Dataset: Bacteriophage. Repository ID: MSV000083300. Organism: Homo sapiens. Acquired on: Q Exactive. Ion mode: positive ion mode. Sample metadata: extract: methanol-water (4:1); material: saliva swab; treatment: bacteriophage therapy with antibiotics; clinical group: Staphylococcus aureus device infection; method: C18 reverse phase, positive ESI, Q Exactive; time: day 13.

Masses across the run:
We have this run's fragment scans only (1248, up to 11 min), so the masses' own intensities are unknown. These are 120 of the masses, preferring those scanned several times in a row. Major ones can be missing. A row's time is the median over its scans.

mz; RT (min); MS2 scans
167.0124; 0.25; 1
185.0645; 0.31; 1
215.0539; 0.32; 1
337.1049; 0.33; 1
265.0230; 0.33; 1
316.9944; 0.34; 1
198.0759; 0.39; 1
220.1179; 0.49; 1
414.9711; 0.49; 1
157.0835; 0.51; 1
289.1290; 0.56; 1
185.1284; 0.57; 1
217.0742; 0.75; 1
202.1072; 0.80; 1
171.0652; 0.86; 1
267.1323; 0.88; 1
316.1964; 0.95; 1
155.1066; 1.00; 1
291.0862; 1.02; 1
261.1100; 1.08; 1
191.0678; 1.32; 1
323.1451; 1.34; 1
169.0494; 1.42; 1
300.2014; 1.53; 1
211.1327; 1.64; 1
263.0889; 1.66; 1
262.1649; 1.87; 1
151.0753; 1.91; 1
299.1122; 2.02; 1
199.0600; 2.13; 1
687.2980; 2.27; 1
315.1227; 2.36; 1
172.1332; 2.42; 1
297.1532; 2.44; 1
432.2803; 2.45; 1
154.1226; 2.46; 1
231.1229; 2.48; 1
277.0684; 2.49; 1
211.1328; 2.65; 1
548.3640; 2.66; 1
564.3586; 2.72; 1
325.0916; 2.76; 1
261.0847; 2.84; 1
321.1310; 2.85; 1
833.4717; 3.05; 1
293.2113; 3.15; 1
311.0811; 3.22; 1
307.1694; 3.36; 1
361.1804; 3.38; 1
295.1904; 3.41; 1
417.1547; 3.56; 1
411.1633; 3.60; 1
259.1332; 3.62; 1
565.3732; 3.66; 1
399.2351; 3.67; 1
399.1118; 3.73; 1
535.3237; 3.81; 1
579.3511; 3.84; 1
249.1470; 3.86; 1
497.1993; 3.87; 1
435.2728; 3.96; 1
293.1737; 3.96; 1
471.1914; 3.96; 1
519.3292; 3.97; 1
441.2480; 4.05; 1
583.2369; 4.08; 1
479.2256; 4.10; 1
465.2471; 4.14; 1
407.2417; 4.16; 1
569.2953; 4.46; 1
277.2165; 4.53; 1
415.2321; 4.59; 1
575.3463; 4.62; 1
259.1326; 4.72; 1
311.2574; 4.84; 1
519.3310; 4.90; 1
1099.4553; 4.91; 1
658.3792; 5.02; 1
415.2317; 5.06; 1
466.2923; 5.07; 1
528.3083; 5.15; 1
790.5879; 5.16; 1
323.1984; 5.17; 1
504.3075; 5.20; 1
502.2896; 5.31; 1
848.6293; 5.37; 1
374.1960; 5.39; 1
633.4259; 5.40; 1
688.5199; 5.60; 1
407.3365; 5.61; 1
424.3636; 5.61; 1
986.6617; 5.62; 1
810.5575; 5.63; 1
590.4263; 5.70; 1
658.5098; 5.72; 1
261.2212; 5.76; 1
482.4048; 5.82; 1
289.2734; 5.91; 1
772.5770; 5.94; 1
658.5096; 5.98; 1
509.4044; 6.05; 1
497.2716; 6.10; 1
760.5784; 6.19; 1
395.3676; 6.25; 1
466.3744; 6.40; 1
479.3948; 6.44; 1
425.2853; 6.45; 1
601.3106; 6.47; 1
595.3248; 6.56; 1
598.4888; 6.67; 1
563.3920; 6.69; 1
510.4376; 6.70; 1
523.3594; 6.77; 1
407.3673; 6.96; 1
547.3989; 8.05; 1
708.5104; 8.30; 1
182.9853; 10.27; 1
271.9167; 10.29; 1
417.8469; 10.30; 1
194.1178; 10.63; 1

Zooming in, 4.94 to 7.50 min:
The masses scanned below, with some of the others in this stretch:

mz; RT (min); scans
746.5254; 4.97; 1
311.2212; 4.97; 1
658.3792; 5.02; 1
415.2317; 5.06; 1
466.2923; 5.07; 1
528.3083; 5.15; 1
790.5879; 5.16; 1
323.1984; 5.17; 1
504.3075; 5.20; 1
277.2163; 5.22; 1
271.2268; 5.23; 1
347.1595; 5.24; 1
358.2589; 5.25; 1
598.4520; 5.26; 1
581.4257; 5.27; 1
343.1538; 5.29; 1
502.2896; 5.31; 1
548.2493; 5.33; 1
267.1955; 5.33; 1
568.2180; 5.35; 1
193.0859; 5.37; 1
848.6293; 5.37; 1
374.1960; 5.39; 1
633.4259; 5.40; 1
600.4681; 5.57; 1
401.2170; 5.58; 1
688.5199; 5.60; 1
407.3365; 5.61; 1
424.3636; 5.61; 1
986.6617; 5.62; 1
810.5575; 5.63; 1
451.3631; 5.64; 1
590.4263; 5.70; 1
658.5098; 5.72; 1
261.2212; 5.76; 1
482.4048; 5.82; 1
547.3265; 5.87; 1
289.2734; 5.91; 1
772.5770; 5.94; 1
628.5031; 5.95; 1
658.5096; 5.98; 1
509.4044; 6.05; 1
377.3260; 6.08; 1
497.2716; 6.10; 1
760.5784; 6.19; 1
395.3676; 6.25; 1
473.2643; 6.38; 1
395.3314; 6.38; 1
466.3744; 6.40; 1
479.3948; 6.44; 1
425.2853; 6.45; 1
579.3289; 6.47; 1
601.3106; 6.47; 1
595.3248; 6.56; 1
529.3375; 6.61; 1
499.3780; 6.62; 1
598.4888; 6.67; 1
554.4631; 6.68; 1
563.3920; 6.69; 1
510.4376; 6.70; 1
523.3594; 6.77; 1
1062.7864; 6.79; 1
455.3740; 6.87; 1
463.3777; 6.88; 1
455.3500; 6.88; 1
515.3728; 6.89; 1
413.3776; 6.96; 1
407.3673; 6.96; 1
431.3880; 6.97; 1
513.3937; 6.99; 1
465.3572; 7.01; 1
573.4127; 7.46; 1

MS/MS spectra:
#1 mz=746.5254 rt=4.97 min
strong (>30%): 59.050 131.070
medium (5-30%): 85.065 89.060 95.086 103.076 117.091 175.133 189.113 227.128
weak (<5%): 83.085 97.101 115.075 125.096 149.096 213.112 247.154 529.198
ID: Likely formula C36H72O14 ([M+NH4]+, ion C36H76NO14+). (p = 0.91).
Fragment ions:
- 59.050 C3H7O+
- 83.085 C6H11+
- 85.065 C5H9O+
- 89.060 C4H9O2+
- 95.086 C7H11+
- 97.101 C7H13+
- 103.076 C5H11O2+
- 117.091 C6H13O2+
- 125.096 C8H13O+
- 131.070 C6H11O3+
- 175.133 C9H19O3+
- 189.113 C9H17O4+
- 213.112 C11H17O4+
- 227.128 C12H19O4+
Structure candidates for C36H72O14 [M+NH4]+, most likely first:
- CC(O)COC(C)COC(C)COC(C)COC(C)COC(C)COC(C)COC(C)COC(C)COC(C)COC(C)COCCC(=O)O 0.15
- none of these 0.85

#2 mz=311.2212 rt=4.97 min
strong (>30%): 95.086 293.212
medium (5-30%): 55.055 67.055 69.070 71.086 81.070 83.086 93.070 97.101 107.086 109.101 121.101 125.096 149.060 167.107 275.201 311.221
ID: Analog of FA 18:2;O; mass difference +13.9793, +O -H2. (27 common, 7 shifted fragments) That gives C18H30O4 ([M+H]+). The link is tentative.
Fragment ions:
- 55.055 C4H7+
- 67.055 C5H7+
- 69.070 C5H9+
- 71.086 C5H11+
- 81.070 C6H9+
- 83.086 C6H11+
- 93.070 C7H9+
- 95.086 C7H11+
- 97.101 C7H13+
- 107.086 C8H11+
- 109.101 C8H13+
- 121.101 C9H13+
- 125.096 C8H13O+
- 149.060 C9H9O2+
- 167.107 C10H15O2+
- 275.201 C18H27O2+
- 293.212 C18H29O3+
- 311.221 C18H31O4+ precursor

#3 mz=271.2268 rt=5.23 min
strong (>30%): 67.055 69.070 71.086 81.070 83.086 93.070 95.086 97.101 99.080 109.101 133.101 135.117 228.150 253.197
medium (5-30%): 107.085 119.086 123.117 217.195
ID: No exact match. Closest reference: FA 18:2;O ([M+H]+ 297.2424), shifted by -26.0157 (-C2H2). (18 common, 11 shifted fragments) So [M+H]+ of C16H30O3. The scaffold is a hypothesis.
Fragment ions:
- 67.055 C5H7+
- 69.070 C5H9+
- 71.086 C5H11+
- 81.070 C6H9+
- 83.086 C6H11+
- 93.070 C7H9+
- 95.086 C7H11+
- 97.101 C7H13+
- 99.080 C6H11O+
- 107.085 C8H11+
- 109.101 C8H13+
- 119.086 C9H11+
- 123.117 C9H15+
- 133.101 C10H13+
- 135.117 C10H15+
- 217.195 C16H25+

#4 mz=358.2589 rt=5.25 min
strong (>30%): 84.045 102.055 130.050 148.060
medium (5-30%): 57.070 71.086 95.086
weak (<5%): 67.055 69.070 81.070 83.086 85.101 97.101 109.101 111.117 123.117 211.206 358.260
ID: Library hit: CCCCCCCCCCCCCC(=O)NC(CCC(=O)O)C(=O)O; C19H35NO5; [M+H]+. Chain, branch and double-bond positions are not determined.
Fragment ions:
- 81.070 C6H9+
- 83.086 C6H11+
- 84.045 C4H6NO+
- 85.101 C6H13+
- 95.086 C7H11+
- 97.101 C7H13+
- 102.055 C4H8NO2+
- 109.101 C8H13+
- 111.117 C8H15+
- 123.117 C9H15+
- 130.050 C5H8NO3+
- 148.060 C5H10NO4+
- 211.206 C14H27O+
- 358.260 C19H36NO5+ precursor

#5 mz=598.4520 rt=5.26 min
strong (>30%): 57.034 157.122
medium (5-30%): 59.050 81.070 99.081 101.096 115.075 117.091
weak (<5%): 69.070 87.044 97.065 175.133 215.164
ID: Likely formula C30H60O10 ([M+NH4]+, ion C30H64NO10+). (p = 0.95). Likely class: Organooxygen compounds.
Fragment ions:
- 57.034 C3H5O+
- 59.050 C3H7O+
- 81.070 C6H9+
- 99.081 C6H11O+
- 101.096 C6H13O+
- 115.075 C6H11O2+
- 117.091 C6H13O2+
- 157.122 C9H17O2+
- 215.164 C12H23O3+
Structure candidates for C30H60O10 [M+NH4]+, most likely first:
- C=CCOCC(C)OCC(C)OCC(C)OCC(C)OCC(C)OCC(C)OCC(C)OCC(C)OCC(C)O (in silico) 0.18
- C=CCOC(C)COC(C)COC(C)COC(C)COC(C)COC(C)COC(C)COC(C)COC(C)CO (in silico) 0.05
- none of these 0.77

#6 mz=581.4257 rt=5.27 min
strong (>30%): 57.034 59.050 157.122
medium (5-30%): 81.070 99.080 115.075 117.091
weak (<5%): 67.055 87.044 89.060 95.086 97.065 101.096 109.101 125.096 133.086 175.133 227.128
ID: Comes out with scan 5, and together they fit one molecule, C30H60O10, as [M+NH4]+ there and [M+H]+ here. That would make the ion C30H61O10+.
Fragment ions:
- 57.034 C3H5O+
- 59.050 C3H7O+
- 81.070 C6H9+
- 99.080 C6H11O+
- 115.075 C6H11O2+
- 117.091 C6H13O2+
- 157.122 C9H17O2+

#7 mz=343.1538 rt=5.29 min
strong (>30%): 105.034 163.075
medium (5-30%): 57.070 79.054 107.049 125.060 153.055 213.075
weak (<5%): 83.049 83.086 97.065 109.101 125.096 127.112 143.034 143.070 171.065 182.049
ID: The ion is C20H23O5+. (p = 0.99).
Fragment ions:
- 57.070 C4H9+
- 79.054 C6H7+
- 105.034 C7H5O+
- 107.049 C7H7O+
- 125.060 C7H9O2+
- 127.112 C8H15O+
- 143.034 C6H7O4+
- 143.070 C7H11O3+
- 153.055 C8H9O3+
- 163.075 C10H11O2+
- 213.075 C10H13O5+

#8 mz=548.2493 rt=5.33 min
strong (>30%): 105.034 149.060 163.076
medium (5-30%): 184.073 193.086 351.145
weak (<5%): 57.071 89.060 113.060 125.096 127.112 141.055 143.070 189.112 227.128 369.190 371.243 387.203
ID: Likely formula C28H34O10 ([M+NH4]+, ion C28H38NO10+). (p = 0.97).
Fragment ions:
- 105.034 C7H5O+
- 113.060 C6H9O2+
- 149.060 C9H9O2+
- 163.076 C10H11O2+
- 193.086 C11H13O3+
- 351.145 C18H23O7+

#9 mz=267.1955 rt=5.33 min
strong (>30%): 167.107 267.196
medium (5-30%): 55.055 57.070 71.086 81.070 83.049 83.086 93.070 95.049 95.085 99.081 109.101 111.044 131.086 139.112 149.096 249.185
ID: The ion is C16H27O3+. (p = 1.00).
Fragment ions:
- 55.055 C4H7+
- 57.070 C4H9+
- 71.086 C5H11+
- 81.070 C6H9+
- 83.049 C5H7O+
- 83.086 C6H11+
- 93.070 C7H9+
- 95.049 C6H7O+
- 95.085 C7H11+
- 99.081 C6H11O+
- 109.101 C8H13+
- 111.044 C6H7O2+
- 131.086 C10H11+
- 139.112 C9H15O+
- 149.096 C10H13O+
- 167.107 C10H15O2+
- 249.185 C16H25O2+
- 267.196 C16H27O3+ precursor

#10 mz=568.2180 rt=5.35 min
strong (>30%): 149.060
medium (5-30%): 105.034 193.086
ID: Likely formula C30H30O10 ([M+NH4]+, ion C30H34NO10+). (p = 0.99).
Fragment ions:
- 105.034 C7H5O+
- 149.060 C9H9O2+
- 193.086 C11H13O3+
Structure candidates for C30H30O10 [M+NH4]+, most likely first:
- O=C(OCCOCCOC(=O)c1ccccc1C(=O)OCCOCCOC(=O)c1ccccc1)c1ccccc1 (in silico) 0.19
- none of these 0.81

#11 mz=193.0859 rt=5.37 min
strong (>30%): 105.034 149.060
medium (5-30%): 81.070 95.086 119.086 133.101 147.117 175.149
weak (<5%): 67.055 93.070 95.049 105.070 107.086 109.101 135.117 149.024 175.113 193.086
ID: The ion is C11H13O3+. (p = 0.99).
Fragment ions:
- 81.070 C6H9+
- 93.070 C7H9+
- 95.049 C6H7O+
- 95.086 C7H11+
- 105.034 C7H5O+
- 109.101 C8H13+
- 119.086 C9H11+
- 149.060 C9H9O2+
- 193.086 C11H13O3+ precursor

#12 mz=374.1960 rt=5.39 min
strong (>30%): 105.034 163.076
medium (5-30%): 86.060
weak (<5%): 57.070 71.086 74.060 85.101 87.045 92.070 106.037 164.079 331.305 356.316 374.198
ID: Ion formula probably C21H28NO5+. (p = 0.72).
Fragment ions:
- 105.034 C7H5O+
- 163.076 C10H11O2+
- 374.198 C21H28NO5+ precursor

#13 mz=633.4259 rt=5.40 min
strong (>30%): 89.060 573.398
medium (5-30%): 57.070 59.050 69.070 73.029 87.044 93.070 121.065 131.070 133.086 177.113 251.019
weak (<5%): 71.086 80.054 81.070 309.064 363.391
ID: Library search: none. No confident formula. Small ions: 133.086 C6H13O3+, 131.070 C6H11O3+, 121.065 C8H9O+, 93.070 C7H9+, 89.060 C4H9O2+, 87.044 C4H7O2+, 73.029 C3H5O2+, 69.070 C5H9+, 59.050 C3H7O+, 57.070 C4H9+.

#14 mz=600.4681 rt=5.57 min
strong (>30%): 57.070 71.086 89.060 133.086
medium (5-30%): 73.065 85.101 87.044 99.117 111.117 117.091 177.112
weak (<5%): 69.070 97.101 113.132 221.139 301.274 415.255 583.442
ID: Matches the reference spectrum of Polidocanol. Formula C30H62O10, ion [M+NH4]+, structure CCCCCCCCCCCCOCCOCCOCCOCCOCCOCCOCCOCCOCCO. Branching and double-bond position are not determined by this spectrum.
Fragment ions:
- 57.070 C4H9+
- 69.070 C5H9+
- 71.086 C5H11+
- 73.065 C4H9O+
- 85.101 C6H13+
- 87.044 C4H7O2+
- 89.060 C4H9O2+
- 97.101 C7H13+
- 99.117 C7H15+
- 111.117 C8H15+
- 113.132 C8H17+
- 117.091 C6H13O2+
- 133.086 C6H13O3+
- 177.112 C8H17O4+
- 221.139 C10H21O5+
- 301.274 C18H37O3+
- 415.255 C18H39O10+
- 583.442 C30H63O10+

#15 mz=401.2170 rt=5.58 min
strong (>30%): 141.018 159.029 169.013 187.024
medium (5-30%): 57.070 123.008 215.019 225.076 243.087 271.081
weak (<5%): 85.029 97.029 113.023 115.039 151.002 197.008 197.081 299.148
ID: Likely formula C20H32O8 ([M+H]+, ion C20H33O8+). (p = 0.98). Likely class: Carboxylic acids and derivatives.
Fragment ions:
- 57.070 C4H9+
- 85.029 C4H5O2+
- 97.029 C5H5O2+
- 141.018 C6H5O4+
- 159.029 C6H7O5+
- 169.013 C7H5O5+
- 187.024 C7H7O6+
- 215.019 C8H7O7+
- 225.076 C11H13O5+
- 243.087 C11H15O6+
- 271.081 C12H15O7+

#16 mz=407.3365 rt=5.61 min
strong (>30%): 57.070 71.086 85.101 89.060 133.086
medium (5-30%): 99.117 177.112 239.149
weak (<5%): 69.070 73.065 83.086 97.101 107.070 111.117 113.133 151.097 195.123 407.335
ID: Putatively Laureth-5 (C22H46O6, [M+H]+): CCCCCCCCCCCCOCCOCCOCCOCCOCCO Branching and double-bond position are not determined by this spectrum.
Fragment ions:
- 57.070 C4H9+
- 69.070 C5H9+
- 71.086 C5H11+
- 73.065 C4H9O+
- 83.086 C6H11+
- 85.101 C6H13+
- 97.101 C7H13+
- 99.117 C7H15+
- 111.117 C8H15+
- 113.133 C8H17+
- 151.097 C6H15O4+
- 195.123 C8H19O5+
- 239.149 C10H23O6+
- 407.335 C22H47O6+ precursor

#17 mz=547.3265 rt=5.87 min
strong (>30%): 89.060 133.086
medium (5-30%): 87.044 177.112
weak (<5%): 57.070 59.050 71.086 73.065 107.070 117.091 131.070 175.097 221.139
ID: C31H47O8+ fits the precursor's mass; [M+H]+ of C31H46O8. Structure not assigned.
Fragment ions:
- 87.044 C4H7O2+

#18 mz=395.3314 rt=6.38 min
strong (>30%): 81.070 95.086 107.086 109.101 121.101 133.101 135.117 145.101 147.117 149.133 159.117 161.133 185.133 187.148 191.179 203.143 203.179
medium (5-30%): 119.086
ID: Level 3: related to the [M+H-H2O]+ ion of Allobetulin, CC1(C)CCC23CCC4(C)C(CCC5C6(C)CCC(O)C(C)(C)C6CCC54C)C2C1OC3, with -C2H6 (-30.0470 Da). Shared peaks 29, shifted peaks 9. That gives C28H43O+. Treat the relationship as a lead only.
Fragment ions:
- 81.070 C6H9+
- 95.086 C7H11+
- 107.086 C8H11+
- 109.101 C8H13+
- 119.086 C9H11+
- 121.101 C9H13+
- 133.101 C10H13+
- 135.117 C10H15+
- 145.101 C11H13+
- 147.117 C11H15+
- 149.133 C11H17+
- 159.117 C12H15+
- 161.133 C12H17+
- 185.133 C14H17+
- 187.148 C14H19+
- 191.179 C14H23+
- 203.143 C14H19O+
- 203.179 C15H23+

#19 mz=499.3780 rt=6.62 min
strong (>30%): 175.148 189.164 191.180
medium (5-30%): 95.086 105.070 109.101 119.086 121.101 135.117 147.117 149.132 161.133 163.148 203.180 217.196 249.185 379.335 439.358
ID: The ion is C32H51O4+. (p = 1.00). Likely class: Prenol lipids.
Fragment ions:
- 95.086 C7H11+
- 105.070 C8H9+
- 109.101 C8H13+
- 119.086 C9H11+
- 121.101 C9H13+
- 135.117 C10H15+
- 147.117 C11H15+
- 149.132 C11H17+
- 161.133 C12H17+
- 163.148 C12H19+
- 175.148 C13H19+
- 189.164 C14H21+
- 191.180 C14H23+
- 203.180 C15H23+
- 249.185 C16H25O2+
- 439.358 C30H47O2+

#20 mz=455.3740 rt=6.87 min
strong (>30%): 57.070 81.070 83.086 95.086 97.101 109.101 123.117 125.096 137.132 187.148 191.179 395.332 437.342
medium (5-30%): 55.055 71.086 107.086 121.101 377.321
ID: Level 3: related to MG 24:1, with +O -H2 (+13.9793 Da). (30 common, 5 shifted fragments) Formula C27H50O5, [M+H]+. The scaffold is a hypothesis.
Fragment ions:
- 55.055 C4H7+
- 57.070 C4H9+
- 71.086 C5H11+
- 81.070 C6H9+
- 83.086 C6H11+
- 95.086 C7H11+
- 97.101 C7H13+
- 107.086 C8H11+
- 109.101 C8H13+
- 121.101 C9H13+
- 123.117 C9H15+
- 125.096 C8H13O+
- 137.132 C10H17+
- 187.148 C14H19+
- 191.179 C14H23+

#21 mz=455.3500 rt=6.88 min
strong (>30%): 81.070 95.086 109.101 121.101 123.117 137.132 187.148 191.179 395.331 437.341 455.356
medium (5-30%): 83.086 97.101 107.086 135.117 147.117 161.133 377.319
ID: Level 3: C30H46O3 | [M+H]+ | CC1(C)C(=O)CCC2(C)C3CCC4(C)C(C(C)CCC=C(C)C(=O)O)CCC4(C)C3=CCC12 or isomer.
Fragment ions:
- 81.070 C6H9+
- 83.086 C6H11+
- 95.086 C7H11+
- 107.086 C8H11+
- 109.101 C8H13+
- 121.101 C9H13+
- 123.117 C9H15+
- 135.117 C10H15+
- 137.132 C10H17+
- 147.117 C11H15+
- 161.133 C12H17+
- 187.148 C14H19+
- 437.341 C30H45O2+
- 455.356 C30H47O3+ precursor

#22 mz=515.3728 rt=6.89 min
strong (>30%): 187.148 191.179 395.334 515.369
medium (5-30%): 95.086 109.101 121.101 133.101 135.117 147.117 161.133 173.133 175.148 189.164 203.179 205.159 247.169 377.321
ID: Likely formula C32H50O5 ([M+H]+, ion C32H51O5+). (p = 0.88).
Fragment ions:
- 95.086 C7H11+
- 109.101 C8H13+
- 121.101 C9H13+
- 133.101 C10H13+
- 135.117 C10H15+
- 147.117 C11H15+
- 161.133 C12H17+
- 173.133 C13H17+
- 175.148 C13H19+
- 187.148 C14H19+
- 189.164 C14H21+
- 191.179 C14H23+
- 203.179 C15H23+
- 205.159 C14H21O+
- 247.169 C16H23O2+
- 377.321 C28H41+
- 515.369 C32H51O5+ precursor
Structure candidates for C32H50O5 [M+H]+, most likely first:
- COC(=O)C12CCC(C(C)=O)C1C1CCC3C4(C)CCC(OC(C)=O)C(C)(C)C4CCC3(C)C1(C)CC2 0.13
- none of these 0.87

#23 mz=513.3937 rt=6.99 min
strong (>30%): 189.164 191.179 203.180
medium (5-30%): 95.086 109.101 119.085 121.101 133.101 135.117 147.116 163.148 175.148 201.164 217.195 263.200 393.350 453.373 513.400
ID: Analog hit: Ursolic acid 3-acetate | CC(=O)OC1CCC2(C)C(CCC3(C)C2CC=C2C4C(C)C(C)CCC4(C(=O)O)CCC23C)C1(C)C | [M+H]+ | delta +14.0157 | +CH2. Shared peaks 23, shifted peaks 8. That gives C33H52O4 ([M+H]+). Probably one more CH2 (methylated form or homolog); the site is not known. The formula is firmer than the structure.
Fragment ions:
- 95.086 C7H11+
- 109.101 C8H13+
- 119.085 C9H11+
- 121.101 C9H13+
- 133.101 C10H13+
- 135.117 C10H15+
- 147.116 C11H15+
- 163.148 C12H19+
- 175.148 C13H19+
- 189.164 C14H21+
- 191.179 C14H23+
- 201.164 C15H21+
- 203.180 C15H23+
- 217.195 C16H25+
- 263.200 C17H27O2+
- 393.350 C29H45+
- 453.373 C31H49O2+
- 513.400 C33H53O4+ precursor

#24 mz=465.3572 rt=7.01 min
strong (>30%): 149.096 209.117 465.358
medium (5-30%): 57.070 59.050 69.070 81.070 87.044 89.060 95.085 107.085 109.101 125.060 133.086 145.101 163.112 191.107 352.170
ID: Likely formula C28H48O5 ([M+H]+, ion C28H49O5+). (p = 0.79).
Fragment ions:
- 57.070 C4H9+
- 59.050 C3H7O+
- 69.070 C5H9+
- 81.070 C6H9+
- 87.044 C4H7O2+
- 95.085 C7H11+
- 107.085 C8H11+
- 109.101 C8H13+
- 125.060 C7H9O2+
- 145.101 C11H13+
- 149.096 C10H13O+
- 163.112 C11H15O+
- 191.107 C12H15O2+
- 209.117 C12H17O3+
- 465.358 C28H49O5+ precursor

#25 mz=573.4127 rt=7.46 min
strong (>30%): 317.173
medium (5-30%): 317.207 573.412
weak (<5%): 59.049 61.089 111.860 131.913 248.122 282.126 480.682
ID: Ion formula probably C33H58NaO6+. A better scan would help confirm this. (p = 0.79).
Fragment ions:
- 317.173 C17H26NaO4+
- 573.412 C33H58NaO6+ precursor

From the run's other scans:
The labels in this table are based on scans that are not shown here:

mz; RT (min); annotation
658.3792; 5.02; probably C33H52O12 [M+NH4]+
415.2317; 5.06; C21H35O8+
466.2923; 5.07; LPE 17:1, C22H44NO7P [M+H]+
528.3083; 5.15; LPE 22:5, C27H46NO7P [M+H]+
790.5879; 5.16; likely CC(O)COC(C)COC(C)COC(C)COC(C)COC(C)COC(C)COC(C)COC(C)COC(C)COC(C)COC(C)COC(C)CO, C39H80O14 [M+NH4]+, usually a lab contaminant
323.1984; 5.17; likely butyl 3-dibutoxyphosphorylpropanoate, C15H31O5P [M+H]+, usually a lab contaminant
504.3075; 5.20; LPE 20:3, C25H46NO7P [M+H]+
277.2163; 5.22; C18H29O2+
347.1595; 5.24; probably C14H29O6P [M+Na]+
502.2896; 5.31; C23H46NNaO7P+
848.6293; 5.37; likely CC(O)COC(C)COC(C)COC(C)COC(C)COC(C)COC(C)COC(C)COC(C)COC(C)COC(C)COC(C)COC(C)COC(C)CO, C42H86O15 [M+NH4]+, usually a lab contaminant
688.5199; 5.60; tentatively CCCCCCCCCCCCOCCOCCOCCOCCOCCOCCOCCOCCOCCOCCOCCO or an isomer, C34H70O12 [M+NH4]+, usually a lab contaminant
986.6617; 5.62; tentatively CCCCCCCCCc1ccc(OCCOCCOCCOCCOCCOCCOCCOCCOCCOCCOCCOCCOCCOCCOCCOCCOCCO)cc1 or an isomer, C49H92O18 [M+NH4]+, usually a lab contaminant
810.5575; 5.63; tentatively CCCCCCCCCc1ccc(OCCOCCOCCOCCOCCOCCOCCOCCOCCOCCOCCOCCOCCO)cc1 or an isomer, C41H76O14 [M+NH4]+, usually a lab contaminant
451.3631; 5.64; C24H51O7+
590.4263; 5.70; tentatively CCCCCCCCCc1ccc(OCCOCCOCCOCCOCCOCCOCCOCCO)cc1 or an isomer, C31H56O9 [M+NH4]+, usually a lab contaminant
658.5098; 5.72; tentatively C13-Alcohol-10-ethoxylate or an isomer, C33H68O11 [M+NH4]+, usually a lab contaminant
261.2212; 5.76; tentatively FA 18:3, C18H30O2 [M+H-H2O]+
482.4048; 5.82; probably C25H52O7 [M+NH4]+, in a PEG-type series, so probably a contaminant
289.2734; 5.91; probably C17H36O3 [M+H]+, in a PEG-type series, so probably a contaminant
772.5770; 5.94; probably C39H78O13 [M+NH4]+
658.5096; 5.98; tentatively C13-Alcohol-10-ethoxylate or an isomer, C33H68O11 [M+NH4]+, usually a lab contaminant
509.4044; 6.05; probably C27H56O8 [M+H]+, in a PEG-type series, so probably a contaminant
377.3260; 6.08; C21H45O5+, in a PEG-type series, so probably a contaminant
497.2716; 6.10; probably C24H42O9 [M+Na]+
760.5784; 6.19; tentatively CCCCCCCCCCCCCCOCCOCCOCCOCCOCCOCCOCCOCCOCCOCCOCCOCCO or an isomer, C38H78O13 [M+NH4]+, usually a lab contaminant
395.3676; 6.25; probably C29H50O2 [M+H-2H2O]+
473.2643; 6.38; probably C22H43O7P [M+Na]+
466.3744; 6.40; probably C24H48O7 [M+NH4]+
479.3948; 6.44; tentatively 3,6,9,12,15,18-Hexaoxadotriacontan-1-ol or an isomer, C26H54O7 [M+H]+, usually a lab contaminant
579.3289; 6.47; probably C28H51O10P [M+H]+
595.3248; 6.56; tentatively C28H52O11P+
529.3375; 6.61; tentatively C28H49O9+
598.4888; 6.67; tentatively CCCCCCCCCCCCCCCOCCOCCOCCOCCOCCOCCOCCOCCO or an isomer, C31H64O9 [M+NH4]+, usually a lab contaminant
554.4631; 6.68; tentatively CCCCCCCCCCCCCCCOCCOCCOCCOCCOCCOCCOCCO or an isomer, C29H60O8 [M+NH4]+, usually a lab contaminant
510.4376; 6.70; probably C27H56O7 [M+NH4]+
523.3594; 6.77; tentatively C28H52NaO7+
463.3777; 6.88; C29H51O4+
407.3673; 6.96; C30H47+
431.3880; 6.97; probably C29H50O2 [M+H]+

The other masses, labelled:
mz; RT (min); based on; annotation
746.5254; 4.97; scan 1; probably C36H72O14 [M+NH4]+
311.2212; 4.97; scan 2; probably C18H30O4 [M+H]+
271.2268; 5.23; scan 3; probably C16H30O3 [M+H]+
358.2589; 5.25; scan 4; putatively CCCCCCCCCCCCCC(=O)NC(CCC(=O)O)C(=O)O or an isomer, C19H35NO5 [M+H]+
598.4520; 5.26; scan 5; probably C30H60O10 [M+NH4]+
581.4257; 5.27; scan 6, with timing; probably [M+H]+ of the molecule that gives 598.4520 (C30H60O10)
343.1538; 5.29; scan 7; C20H23O5+
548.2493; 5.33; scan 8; probably C28H34O10 [M+NH4]+
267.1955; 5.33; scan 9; C16H27O3+
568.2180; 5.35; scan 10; probably C30H30O10 [M+NH4]+
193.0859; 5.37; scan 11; C11H13O3+
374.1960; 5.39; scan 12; tentatively C21H28NO5+
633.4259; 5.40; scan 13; not assigned
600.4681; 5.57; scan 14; putatively Polidocanol or an isomer, C30H62O10 [M+NH4]+, usually a lab contaminant
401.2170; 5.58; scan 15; probably C20H32O8 [M+H]+
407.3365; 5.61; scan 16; putatively Laureth-5 or an isomer, C22H46O6 [M+H]+, usually a lab contaminant
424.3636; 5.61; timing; probably [M+NH4]+ of the molecule that gives 407.3365 (putatively Laureth-5 or an isomer), usually a lab contaminant
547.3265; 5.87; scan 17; probably C31H46O8 [M+H]+
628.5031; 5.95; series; likely an ethoxylated polymer, in a series 44.026 Da apart in neutral mass
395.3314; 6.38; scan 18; C28H43O+
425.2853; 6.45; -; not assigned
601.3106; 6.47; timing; probably [M+Na]+ of the molecule that gives 579.3289 (C28H51O10P)
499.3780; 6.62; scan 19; C32H51O4+
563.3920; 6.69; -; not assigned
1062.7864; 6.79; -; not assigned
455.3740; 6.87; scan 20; probably C27H50O5 [M+H]+
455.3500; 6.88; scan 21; tentatively CC(=CCCC(C)C1CCC2(C)C3=CCC4C(C)(C)C(=O)CCC4(C)C3CCC12C)C(=O)O or an isomer, C30H46O3 [M+H]+
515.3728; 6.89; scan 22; probably C32H50O5 [M+H]+
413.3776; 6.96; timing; probably [M+H-H2O]+ of the molecule that gives 431.3880 (C29H50O2)
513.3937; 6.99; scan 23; probably C33H52O4 [M+H]+
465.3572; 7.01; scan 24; probably C28H48O5 [M+H]+
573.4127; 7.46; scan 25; tentatively C33H58NaO6+

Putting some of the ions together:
- At 5.26 min, 2 masses probably come from one molecule, C30H60O10: 598.4520 [M+NH4]+ and 581.4257 [M+H]+.
- At 5.61 min, 2 masses probably come from one molecule, putatively Laureth-5 or an isomer (C22H46O6), usually a lab contaminant: 407.3365 [M+H]+ and 424.3636 [M+NH4]+.
- At 6.47 min, 2 masses probably come from one molecule, C28H51O10P: 579.3289 [M+H]+ and 601.3106 [M+Na]+.
- At 6.97 min, 2 masses probably come from one molecule, C29H50O2: 431.3880 [M+H]+ and 413.3776 [M+H-H2O]+.